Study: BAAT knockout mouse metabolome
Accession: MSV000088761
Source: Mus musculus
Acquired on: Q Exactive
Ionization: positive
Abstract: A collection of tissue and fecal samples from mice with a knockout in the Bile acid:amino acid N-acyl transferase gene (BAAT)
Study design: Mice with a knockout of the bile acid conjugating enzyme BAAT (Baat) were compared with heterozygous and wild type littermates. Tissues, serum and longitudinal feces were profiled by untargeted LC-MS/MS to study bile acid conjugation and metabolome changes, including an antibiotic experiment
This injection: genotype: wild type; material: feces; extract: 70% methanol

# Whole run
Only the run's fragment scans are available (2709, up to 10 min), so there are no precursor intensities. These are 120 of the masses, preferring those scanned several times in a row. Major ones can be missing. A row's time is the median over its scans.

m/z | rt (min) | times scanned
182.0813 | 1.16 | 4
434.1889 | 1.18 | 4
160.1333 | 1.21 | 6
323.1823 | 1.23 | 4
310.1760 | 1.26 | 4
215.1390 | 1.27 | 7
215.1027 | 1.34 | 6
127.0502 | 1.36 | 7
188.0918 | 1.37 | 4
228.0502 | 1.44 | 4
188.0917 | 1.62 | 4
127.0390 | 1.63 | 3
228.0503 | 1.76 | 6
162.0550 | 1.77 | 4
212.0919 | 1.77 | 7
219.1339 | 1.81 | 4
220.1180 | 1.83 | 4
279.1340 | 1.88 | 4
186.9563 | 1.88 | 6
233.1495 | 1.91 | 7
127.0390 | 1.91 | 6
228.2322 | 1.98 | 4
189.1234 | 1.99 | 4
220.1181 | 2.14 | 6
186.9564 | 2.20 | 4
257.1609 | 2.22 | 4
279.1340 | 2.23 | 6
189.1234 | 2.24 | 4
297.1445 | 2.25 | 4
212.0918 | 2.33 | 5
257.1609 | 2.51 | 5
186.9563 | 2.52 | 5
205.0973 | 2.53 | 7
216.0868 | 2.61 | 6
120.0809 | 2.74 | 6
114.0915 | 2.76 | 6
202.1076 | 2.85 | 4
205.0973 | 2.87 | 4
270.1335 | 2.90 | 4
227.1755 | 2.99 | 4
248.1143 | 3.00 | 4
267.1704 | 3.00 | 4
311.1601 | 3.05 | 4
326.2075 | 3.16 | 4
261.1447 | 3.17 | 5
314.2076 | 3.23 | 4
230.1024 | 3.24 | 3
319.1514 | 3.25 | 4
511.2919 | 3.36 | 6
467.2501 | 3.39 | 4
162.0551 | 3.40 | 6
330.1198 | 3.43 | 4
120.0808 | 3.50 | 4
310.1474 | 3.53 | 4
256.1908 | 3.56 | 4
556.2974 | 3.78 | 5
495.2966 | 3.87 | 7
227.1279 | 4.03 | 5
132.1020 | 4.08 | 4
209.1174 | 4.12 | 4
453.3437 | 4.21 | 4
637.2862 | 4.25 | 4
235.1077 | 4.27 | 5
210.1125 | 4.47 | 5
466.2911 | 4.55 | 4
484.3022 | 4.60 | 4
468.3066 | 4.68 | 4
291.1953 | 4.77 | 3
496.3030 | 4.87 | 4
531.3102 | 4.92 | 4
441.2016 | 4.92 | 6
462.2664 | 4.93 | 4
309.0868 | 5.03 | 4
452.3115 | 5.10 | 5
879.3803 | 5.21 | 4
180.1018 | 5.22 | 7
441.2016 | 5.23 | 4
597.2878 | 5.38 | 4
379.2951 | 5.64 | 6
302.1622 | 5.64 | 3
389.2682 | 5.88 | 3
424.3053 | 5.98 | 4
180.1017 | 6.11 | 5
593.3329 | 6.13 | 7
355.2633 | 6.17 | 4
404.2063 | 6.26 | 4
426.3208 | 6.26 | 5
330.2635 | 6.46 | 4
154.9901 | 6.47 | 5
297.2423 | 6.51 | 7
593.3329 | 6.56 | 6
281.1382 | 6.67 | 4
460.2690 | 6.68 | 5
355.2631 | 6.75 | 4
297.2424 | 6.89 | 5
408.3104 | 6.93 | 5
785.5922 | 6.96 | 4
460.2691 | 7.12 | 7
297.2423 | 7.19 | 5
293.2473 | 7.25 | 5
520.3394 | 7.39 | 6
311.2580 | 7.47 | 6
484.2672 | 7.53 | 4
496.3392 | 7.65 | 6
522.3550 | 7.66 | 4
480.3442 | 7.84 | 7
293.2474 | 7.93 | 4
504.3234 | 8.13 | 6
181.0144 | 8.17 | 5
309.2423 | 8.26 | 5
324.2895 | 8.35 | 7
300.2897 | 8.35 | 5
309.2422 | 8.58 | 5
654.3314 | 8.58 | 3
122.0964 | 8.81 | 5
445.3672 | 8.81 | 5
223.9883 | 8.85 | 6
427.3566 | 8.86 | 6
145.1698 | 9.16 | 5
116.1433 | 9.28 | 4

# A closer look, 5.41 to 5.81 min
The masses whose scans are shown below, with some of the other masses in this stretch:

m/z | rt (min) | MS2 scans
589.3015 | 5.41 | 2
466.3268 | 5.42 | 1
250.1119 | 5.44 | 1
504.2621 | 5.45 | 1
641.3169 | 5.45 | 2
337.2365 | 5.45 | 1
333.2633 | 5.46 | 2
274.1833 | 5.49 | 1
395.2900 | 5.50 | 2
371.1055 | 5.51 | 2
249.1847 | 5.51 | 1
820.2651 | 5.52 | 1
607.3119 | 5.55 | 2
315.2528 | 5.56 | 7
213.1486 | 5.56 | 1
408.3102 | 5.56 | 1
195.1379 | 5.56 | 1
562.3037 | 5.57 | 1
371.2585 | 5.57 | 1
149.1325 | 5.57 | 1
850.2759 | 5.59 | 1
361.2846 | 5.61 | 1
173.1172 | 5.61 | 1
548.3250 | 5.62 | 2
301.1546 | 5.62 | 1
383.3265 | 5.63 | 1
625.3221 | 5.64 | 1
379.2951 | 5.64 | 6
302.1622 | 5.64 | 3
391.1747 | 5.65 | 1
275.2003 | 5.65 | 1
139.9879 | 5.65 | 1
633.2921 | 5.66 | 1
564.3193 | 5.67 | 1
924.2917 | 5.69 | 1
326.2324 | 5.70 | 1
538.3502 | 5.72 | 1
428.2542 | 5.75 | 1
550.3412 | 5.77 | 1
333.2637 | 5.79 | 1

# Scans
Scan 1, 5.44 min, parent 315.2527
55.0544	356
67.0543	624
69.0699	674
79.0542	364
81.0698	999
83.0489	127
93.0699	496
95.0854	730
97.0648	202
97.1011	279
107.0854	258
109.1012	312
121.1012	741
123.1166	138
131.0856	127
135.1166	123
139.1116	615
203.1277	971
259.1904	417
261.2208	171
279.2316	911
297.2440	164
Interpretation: [M+H]+ of C18H34O4, probably Dibutyl sebacate, CCCCOC(=O)CCCCCCCCC(=O)OCCCC.
Annotated peaks: 55.0544 C4H7+; 67.0543 C5H7+; 69.0699 C5H9+; 79.0542 C6H7+; 81.0698 C6H9+; 83.0489 C5H7O+; 93.0699 C7H9+; 95.0854 C7H11+; 97.0648 C6H9O+; 97.1011 C7H13+; 107.0854 C8H11+; 109.1012 C8H13+; 121.1012 C9H13+; 123.1166 C9H15+; 131.0856 C10H11+; 135.1166 C10H15+; 139.1116 C9H15O+; 203.1277 C10H19O4+; 259.1904 C14H27O4+ (piece *OC(=O)CCCCCCCCC(=O)OCCCC); 261.2208 C18H29O+ (loss of 3 H2O); 279.2316 C18H31O2+ (loss of 2 H2O)
Ranked candidates for C18H34O4 [M+H]+: Dibutyl sebacate, CCCCOC(=O)CCCCCCCCC(=O)OCCCC: 87%; something else: 13%

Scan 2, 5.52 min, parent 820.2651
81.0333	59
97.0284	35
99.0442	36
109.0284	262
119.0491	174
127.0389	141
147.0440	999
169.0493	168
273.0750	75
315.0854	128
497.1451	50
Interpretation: Likely formula C38H42O19 ([M+NH4]+, ion C38H46NO19+).
Annotated peaks: 81.0333 C5H5O+; 109.0284 C6H5O2+; 119.0491 C8H7O+; 127.0389 C6H7O3+; 147.0440 C9H7O2+; 169.0493 C8H9O4+; 273.0750 C15H13O5+; 315.0854 C17H15O6+; 497.1451 C26H25O10+
Ranked candidates for C38H42O19 [M+NH4]+: CC(=O)OCC1OC(OC2(COC(C)=O)OC(COC(=O)C=Cc3ccc(O)cc3)C(O)C2OC(=O)C=Cc2ccc(O)cc2)C(OC(C)=O)C(O)C1OC(C)=O (in silico): 17%; something else: 83%

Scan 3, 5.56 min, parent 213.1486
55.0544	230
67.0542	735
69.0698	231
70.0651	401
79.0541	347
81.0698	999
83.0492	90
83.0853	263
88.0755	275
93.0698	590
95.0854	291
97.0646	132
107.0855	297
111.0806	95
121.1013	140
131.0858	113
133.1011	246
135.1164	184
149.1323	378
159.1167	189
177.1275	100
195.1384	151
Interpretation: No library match. Formula: undetermined. Losses from the precursor: H2O to 195.1384, 2 H2O to 177.1275, 3 H2O to 159.1167, CH2O2 + H2O to 149.1323. By mass alone: 149.1323 C11H17+, 135.1164 C10H15+, 121.1013 C9H13+, 111.0806 C7H11O+, 107.0855 C8H11+, 97.0646 C6H9O+, 95.0854 C7H11+, 93.0698 C7H9+, 83.0853 C6H11+, 83.0492 C5H7O+, 81.0698 C6H9+, 79.0541 C6H7+, 69.0698 C5H9+, 67.0542 C5H7+, 55.0544 C4H7+.

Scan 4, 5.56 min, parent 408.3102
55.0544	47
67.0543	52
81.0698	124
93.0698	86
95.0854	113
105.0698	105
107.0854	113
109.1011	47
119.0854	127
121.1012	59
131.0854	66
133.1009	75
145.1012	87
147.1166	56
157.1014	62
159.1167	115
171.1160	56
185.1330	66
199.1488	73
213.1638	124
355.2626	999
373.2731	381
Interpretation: [M+NH4]+ of C24H38O4; a weak lead is 7alpha-hydroxy-3-oxo-5beta-cholan-24-oate, CC(CCC(=O)O)C1CCC2C3C(O)CC4CC(=O)CCC4(C)C3CCC12C or something close to it.
Annotated peaks: 55.0544 C4H7+; 67.0543 C5H7+; 81.0698 C6H9+; 93.0698 C7H9+; 95.0854 C7H11+; 105.0698 C8H9+; 107.0854 C8H11+; 109.1011 C8H13+; 119.0854 C9H11+; 121.1012 C9H13+; 131.0854 C10H11+; 133.1009 C10H13+; 145.1012 C11H13+; 147.1166 C11H15+; 157.1014 C12H13+; 159.1167 C12H15+; 171.1160 C13H15+; 185.1330 C14H17+; 199.1488 C15H19+; 213.1638 C16H21+; 355.2626 C24H35O2+ (loss of 2 H2O + NH3); 373.2731 C24H37O3+ (loss of H2O + NH3)

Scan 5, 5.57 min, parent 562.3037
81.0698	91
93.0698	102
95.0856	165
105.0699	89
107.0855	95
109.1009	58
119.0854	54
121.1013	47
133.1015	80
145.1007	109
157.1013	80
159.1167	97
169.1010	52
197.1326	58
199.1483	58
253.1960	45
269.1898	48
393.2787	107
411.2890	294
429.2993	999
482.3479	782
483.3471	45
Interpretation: Ion formula probably C27H48NO9S+.

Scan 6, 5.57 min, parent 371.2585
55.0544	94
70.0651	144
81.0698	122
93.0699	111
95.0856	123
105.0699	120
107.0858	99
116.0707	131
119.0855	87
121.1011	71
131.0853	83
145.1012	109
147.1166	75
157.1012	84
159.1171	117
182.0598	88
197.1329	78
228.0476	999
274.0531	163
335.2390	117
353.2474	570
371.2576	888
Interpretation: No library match. Formula: undetermined. Losses from the precursor: H2O to 353.2474. By mass alone: 159.1171 C12H15+, 157.1012 C12H13+, 147.1166 C11H15+, 145.1012 C11H13+, 131.0853 C10H11+, 121.1011 C9H13+, 119.0855 C9H11+, 116.0707 C5H10NO2+, 107.0858 C8H11+, 105.0699 C8H9+, 95.0856 C7H11+, 93.0699 C7H9+, 81.0698 C6H9+, 70.0651 C4H8N+, 55.0544 C4H7+.

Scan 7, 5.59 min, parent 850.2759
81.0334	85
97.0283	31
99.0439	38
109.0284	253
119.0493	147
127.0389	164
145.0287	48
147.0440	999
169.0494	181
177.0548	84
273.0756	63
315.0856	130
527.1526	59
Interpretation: Likely formula C39H44O20 ([M+NH4]+, ion C39H48NO20+).
Annotated peaks: 81.0334 C5H5O+; 109.0284 C6H5O2+; 119.0493 C8H7O+; 127.0389 C6H7O3+; 145.0287 C9H5O2+; 147.0440 C9H7O2+; 169.0494 C8H9O4+; 177.0548 C10H9O3+; 273.0756 C15H13O5+; 315.0856 C17H15O6+; 527.1526 C27H27O11+
Ranked candidates for C39H44O20 [M+NH4]+: COc1cc(C=CC(=O)OCC2OC(COC(C)=O)(OC3OC(COC(C)=O)C(OC(C)=O)C(O)C3OC(C)=O)C(OC(=O)C=Cc3ccc(O)cc3)C2O)ccc1O (in silico): 7%; COc1cc(C=CC(=O)OC2C(O)C(COC(=O)C=Cc3ccc(O)cc3)OC2(COC(C)=O)OC2OC(COC(C)=O)C(OC(C)=O)C(O)C2OC(C)=O)ccc1O (in silico): 5%; something else: 88%

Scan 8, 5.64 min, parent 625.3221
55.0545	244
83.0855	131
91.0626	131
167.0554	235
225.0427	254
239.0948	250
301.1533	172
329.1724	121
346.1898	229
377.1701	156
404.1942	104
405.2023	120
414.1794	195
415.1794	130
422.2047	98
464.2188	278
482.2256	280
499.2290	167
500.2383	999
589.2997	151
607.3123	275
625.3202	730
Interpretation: Ion formula probably C33H45N4O8+.
Annotated peaks: 55.0545 C4H7+; 83.0855 C6H11+; 225.0427 C13H7NO3+•; 239.0948 C15H13NO2+•; 329.1724 C18H23N3O3+•; 346.1898 C19H26N2O4+•; 377.1701 C19H25N2O6+; 404.1942 C21H28N2O6+•; 405.2023 C21H29N2O6+; 414.1794 C22H26N2O6+•; 464.2188 C26H30N3O5+; 500.2383 C26H34N3O7+; 589.2997 C33H41N4O6+ (loss of 2 H2O); 607.3123 C33H43N4O7+ (loss of H2O); 625.3202 C33H45N4O8+ precursor

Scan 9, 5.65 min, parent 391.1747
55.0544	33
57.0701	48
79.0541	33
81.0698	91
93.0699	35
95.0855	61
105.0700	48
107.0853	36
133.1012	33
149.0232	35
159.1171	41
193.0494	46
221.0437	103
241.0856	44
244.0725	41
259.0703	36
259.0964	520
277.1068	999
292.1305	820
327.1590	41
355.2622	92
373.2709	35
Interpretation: Likely formula C21H26O7 ([M+H]+, ion C21H27O7+).
Annotated peaks: 57.0701 C4H9+; 81.0698 C6H9+; 95.0855 C7H11+; 105.0700 C8H9+; 159.1171 C12H15+; 193.0494 C10H9O4+; 221.0437 C11H9O5+; 241.0856 C15H13O3+; 259.0964 C15H15O4+; 277.1068 C15H17O5+; 292.1305 C16H20O5+•; 327.1590 C20H23O4+ (loss of CH2O2 + H2O)

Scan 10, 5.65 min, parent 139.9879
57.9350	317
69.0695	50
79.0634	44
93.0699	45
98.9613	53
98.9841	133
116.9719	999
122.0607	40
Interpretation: Likely inorganic or metal-containing ion.

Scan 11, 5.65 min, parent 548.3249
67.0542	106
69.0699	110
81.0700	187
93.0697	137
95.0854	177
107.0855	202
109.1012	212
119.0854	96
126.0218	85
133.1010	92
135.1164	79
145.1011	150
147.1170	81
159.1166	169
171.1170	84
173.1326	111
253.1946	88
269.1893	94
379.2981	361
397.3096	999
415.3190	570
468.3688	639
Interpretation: The ion is C27H50NO8S+.
Annotated peaks: 67.0542 C5H7+; 69.0699 C5H9+; 81.0700 C6H9+; 93.0697 C7H9+; 95.0854 C7H11+; 107.0855 C8H11+; 109.1012 C8H13+; 119.0854 C9H11+; 133.1010 C10H13+; 135.1164 C10H15+; 145.1011 C11H13+; 147.1170 C11H15+; 159.1166 C12H15+; 171.1170 C13H15+; 173.1326 C13H17+; 253.1946 C19H25+; 269.1893 C19H25O+; 468.3688 C27H50NO5+ (loss of SO3)

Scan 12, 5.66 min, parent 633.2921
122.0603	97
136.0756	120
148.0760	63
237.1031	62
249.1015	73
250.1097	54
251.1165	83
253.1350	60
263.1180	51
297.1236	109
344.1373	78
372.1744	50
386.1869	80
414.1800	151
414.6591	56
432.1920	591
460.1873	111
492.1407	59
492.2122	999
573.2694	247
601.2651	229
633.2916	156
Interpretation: Likely formula C34H40N4O8 ([M+H]+, ion C34H41N4O8+).
Annotated peaks: 122.0603 C7H8NO+; 136.0756 C8H10NO+; 148.0760 C9H10NO+; 237.1031 C15H13N2O+; 249.1015 C16H13N2O+; 263.1180 C17H15N2O+; 297.1236 C17H17N2O3+; 386.1869 C24H24N3O2+; 414.1800 C25H24N3O3+; 432.1920 C25H26N3O4+; 460.1873 C26H26N3O5+; 492.1407 C25H22N3O8+; 492.2122 C27H30N3O6+; 573.2694 C32H37N4O6+ (loss of C2H4O2); 601.2651 C33H37N4O7+ (loss of CH4O); 633.2916 C34H41N4O8+ precursor
Ranked candidates for C34H40N4O8 [M+H]+: C=CC1=C(C)C(CC2=NC(=C3c4[nH]c(CC5NC(=O)C(C)=C5CCO)c(C)c4C(=O)C3C(=O)OC)C(CCC(=O)O)C2C)NC1=O (in silico): 15%; COC(=O)C1C(=O)c2c([nH]c(Cc3[nH]c(C=O)c(C)c3CCO)c2C)C1=C1N=C(CC2NC(=O)C(C)=C2C)C(C)C1CCC(=O)O (in silico): 3%; something else: 82%

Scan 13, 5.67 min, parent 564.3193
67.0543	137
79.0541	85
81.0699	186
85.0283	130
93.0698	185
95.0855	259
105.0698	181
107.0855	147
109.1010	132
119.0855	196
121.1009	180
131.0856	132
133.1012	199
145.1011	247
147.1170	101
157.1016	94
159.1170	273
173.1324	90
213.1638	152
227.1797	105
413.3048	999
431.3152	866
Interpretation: Likely formula C27H46O9S ([M+NH4]+, ion C27H50NO9S+).
Annotated peaks: 67.0543 C5H7+; 79.0541 C6H7+; 81.0699 C6H9+; 85.0283 C4H5O2+; 93.0698 C7H9+; 95.0855 C7H11+; 105.0698 C8H9+; 107.0855 C8H11+; 109.1010 C8H13+; 119.0855 C9H11+; 121.1009 C9H13+; 131.0856 C10H11+; 133.1012 C10H13+; 145.1011 C11H13+; 147.1170 C11H15+; 157.1016 C12H13+; 159.1170 C12H15+; 173.1324 C13H17+; 213.1638 C16H21+; 227.1797 C17H23+

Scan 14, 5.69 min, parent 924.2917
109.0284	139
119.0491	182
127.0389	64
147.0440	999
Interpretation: Likely formula C45H46O20 ([M+NH4]+, ion C45H50NO20+). Likely class: Carboxylic acids and derivatives.
Annotated peaks: 109.0284 C6H5O2+; 119.0491 C8H7O+; 127.0389 C6H7O3+; 147.0440 C9H7O2+
Ranked candidates for C45H46O20 [M+NH4]+: CC(=O)OCC1OC(OC2(COC(=O)C=Cc3ccc(O)cc3)OC(COC(=O)C=Cc3ccc(O)cc3)C(O)C2OC(=O)C=Cc2ccc(O)cc2)C(OC(C)=O)C(O)C1OC(C)=O (in silico): 20%; something else: 80%

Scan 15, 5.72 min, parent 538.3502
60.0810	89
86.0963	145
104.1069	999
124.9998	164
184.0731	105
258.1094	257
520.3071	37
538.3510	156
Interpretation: Tentatively the lipid LPC 18:1;O (C26H52NO8P, [M+H]+).
Annotated peaks: 60.0810 C3H10N+; 86.0963 C5H12N+; 104.1069 C5H14NO+; 124.9998 C2H6O4P+; 184.0731 C5H15NO4P+; 258.1094 C8H21NO6P+; 538.3510 C26H53NO8P+ precursor

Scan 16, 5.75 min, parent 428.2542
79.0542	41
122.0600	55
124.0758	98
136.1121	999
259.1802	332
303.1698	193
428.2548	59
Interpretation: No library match. Ranked ion formulas (unconfirmed): C24H34N3O4+, score 0.76. The first would be C24H33N3O4 as [M+H]+. Assuming C24H34N3O4+: fragment formulas: 303.1698 C17H23N2O3+, 259.1802 C16H23N2O+, 136.1121 C9H14N+, 124.0758 C7H10NO+, 122.0600 C7H8NO+, 79.0542 C6H7+.

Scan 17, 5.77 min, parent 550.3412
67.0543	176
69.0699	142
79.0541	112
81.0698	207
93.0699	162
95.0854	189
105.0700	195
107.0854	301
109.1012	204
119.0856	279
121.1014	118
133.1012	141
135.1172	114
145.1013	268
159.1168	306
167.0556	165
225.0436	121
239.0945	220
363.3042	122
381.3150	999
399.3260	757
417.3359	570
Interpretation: The ion is C27H52NO8S+.
Annotated peaks: 67.0543 C5H7+; 69.0699 C5H9+; 79.0541 C6H7+; 81.0698 C6H9+; 93.0699 C7H9+; 95.0854 C7H11+; 105.0700 C8H9+; 107.0854 C8H11+; 109.1012 C8H13+; 119.0856 C9H11+; 121.1014 C9H13+; 133.1012 C10H13+; 135.1172 C10H15+; 145.1013 C11H13+; 159.1168 C12H15+; 167.0556 C5H11O6+; 225.0436 C7H13O6S+; 239.0945 C9H19O5S+

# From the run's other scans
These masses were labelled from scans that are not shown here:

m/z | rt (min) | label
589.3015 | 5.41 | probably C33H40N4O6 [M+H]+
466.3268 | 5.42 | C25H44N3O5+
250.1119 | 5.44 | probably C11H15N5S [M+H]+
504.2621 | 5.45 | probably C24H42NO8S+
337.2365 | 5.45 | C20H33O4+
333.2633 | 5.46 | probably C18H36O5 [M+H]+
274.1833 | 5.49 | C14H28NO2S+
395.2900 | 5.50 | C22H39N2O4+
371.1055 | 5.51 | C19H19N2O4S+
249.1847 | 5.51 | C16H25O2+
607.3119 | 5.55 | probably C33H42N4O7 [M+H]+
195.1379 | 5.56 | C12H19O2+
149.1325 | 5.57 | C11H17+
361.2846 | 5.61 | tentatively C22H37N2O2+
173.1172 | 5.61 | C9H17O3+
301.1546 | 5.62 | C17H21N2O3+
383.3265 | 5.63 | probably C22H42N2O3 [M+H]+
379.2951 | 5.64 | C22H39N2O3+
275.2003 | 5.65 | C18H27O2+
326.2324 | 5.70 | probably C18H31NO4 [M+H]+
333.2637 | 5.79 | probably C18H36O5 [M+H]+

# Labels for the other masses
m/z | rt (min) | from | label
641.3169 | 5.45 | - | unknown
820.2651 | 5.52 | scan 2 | probably C38H42O19 [M+NH4]+
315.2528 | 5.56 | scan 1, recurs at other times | likely Dibutyl sebacate, C18H34O4 [M+H]+, usually a lab contaminant (perhaps background, or a peak's tail)
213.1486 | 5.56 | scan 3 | unknown
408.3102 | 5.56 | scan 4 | tentatively 7alpha-hydroxy-3-oxo-5beta-cholan-24-oate or an isomer, C24H38O4 [M+NH4]+
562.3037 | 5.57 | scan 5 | tentatively C27H48NO9S+
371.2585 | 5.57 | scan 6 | unknown
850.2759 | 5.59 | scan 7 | probably C39H44O20 [M+NH4]+
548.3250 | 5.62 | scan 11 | C27H50NO8S+
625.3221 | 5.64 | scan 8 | tentatively C33H45N4O8+
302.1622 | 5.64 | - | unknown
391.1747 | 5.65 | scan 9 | probably C21H26O7 [M+H]+
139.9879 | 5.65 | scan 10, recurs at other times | probably an inorganic or metal-containing ion (perhaps background, or a peak's tail)
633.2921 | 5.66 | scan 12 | probably C34H40N4O8 [M+H]+
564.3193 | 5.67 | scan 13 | probably C27H46O9S [M+NH4]+
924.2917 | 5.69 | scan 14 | probably C45H46O20 [M+NH4]+
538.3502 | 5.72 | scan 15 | tentatively LPC 18:1;O, C26H52NO8P [M+H]+
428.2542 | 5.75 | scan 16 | unknown
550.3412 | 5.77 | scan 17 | C27H52NO8S+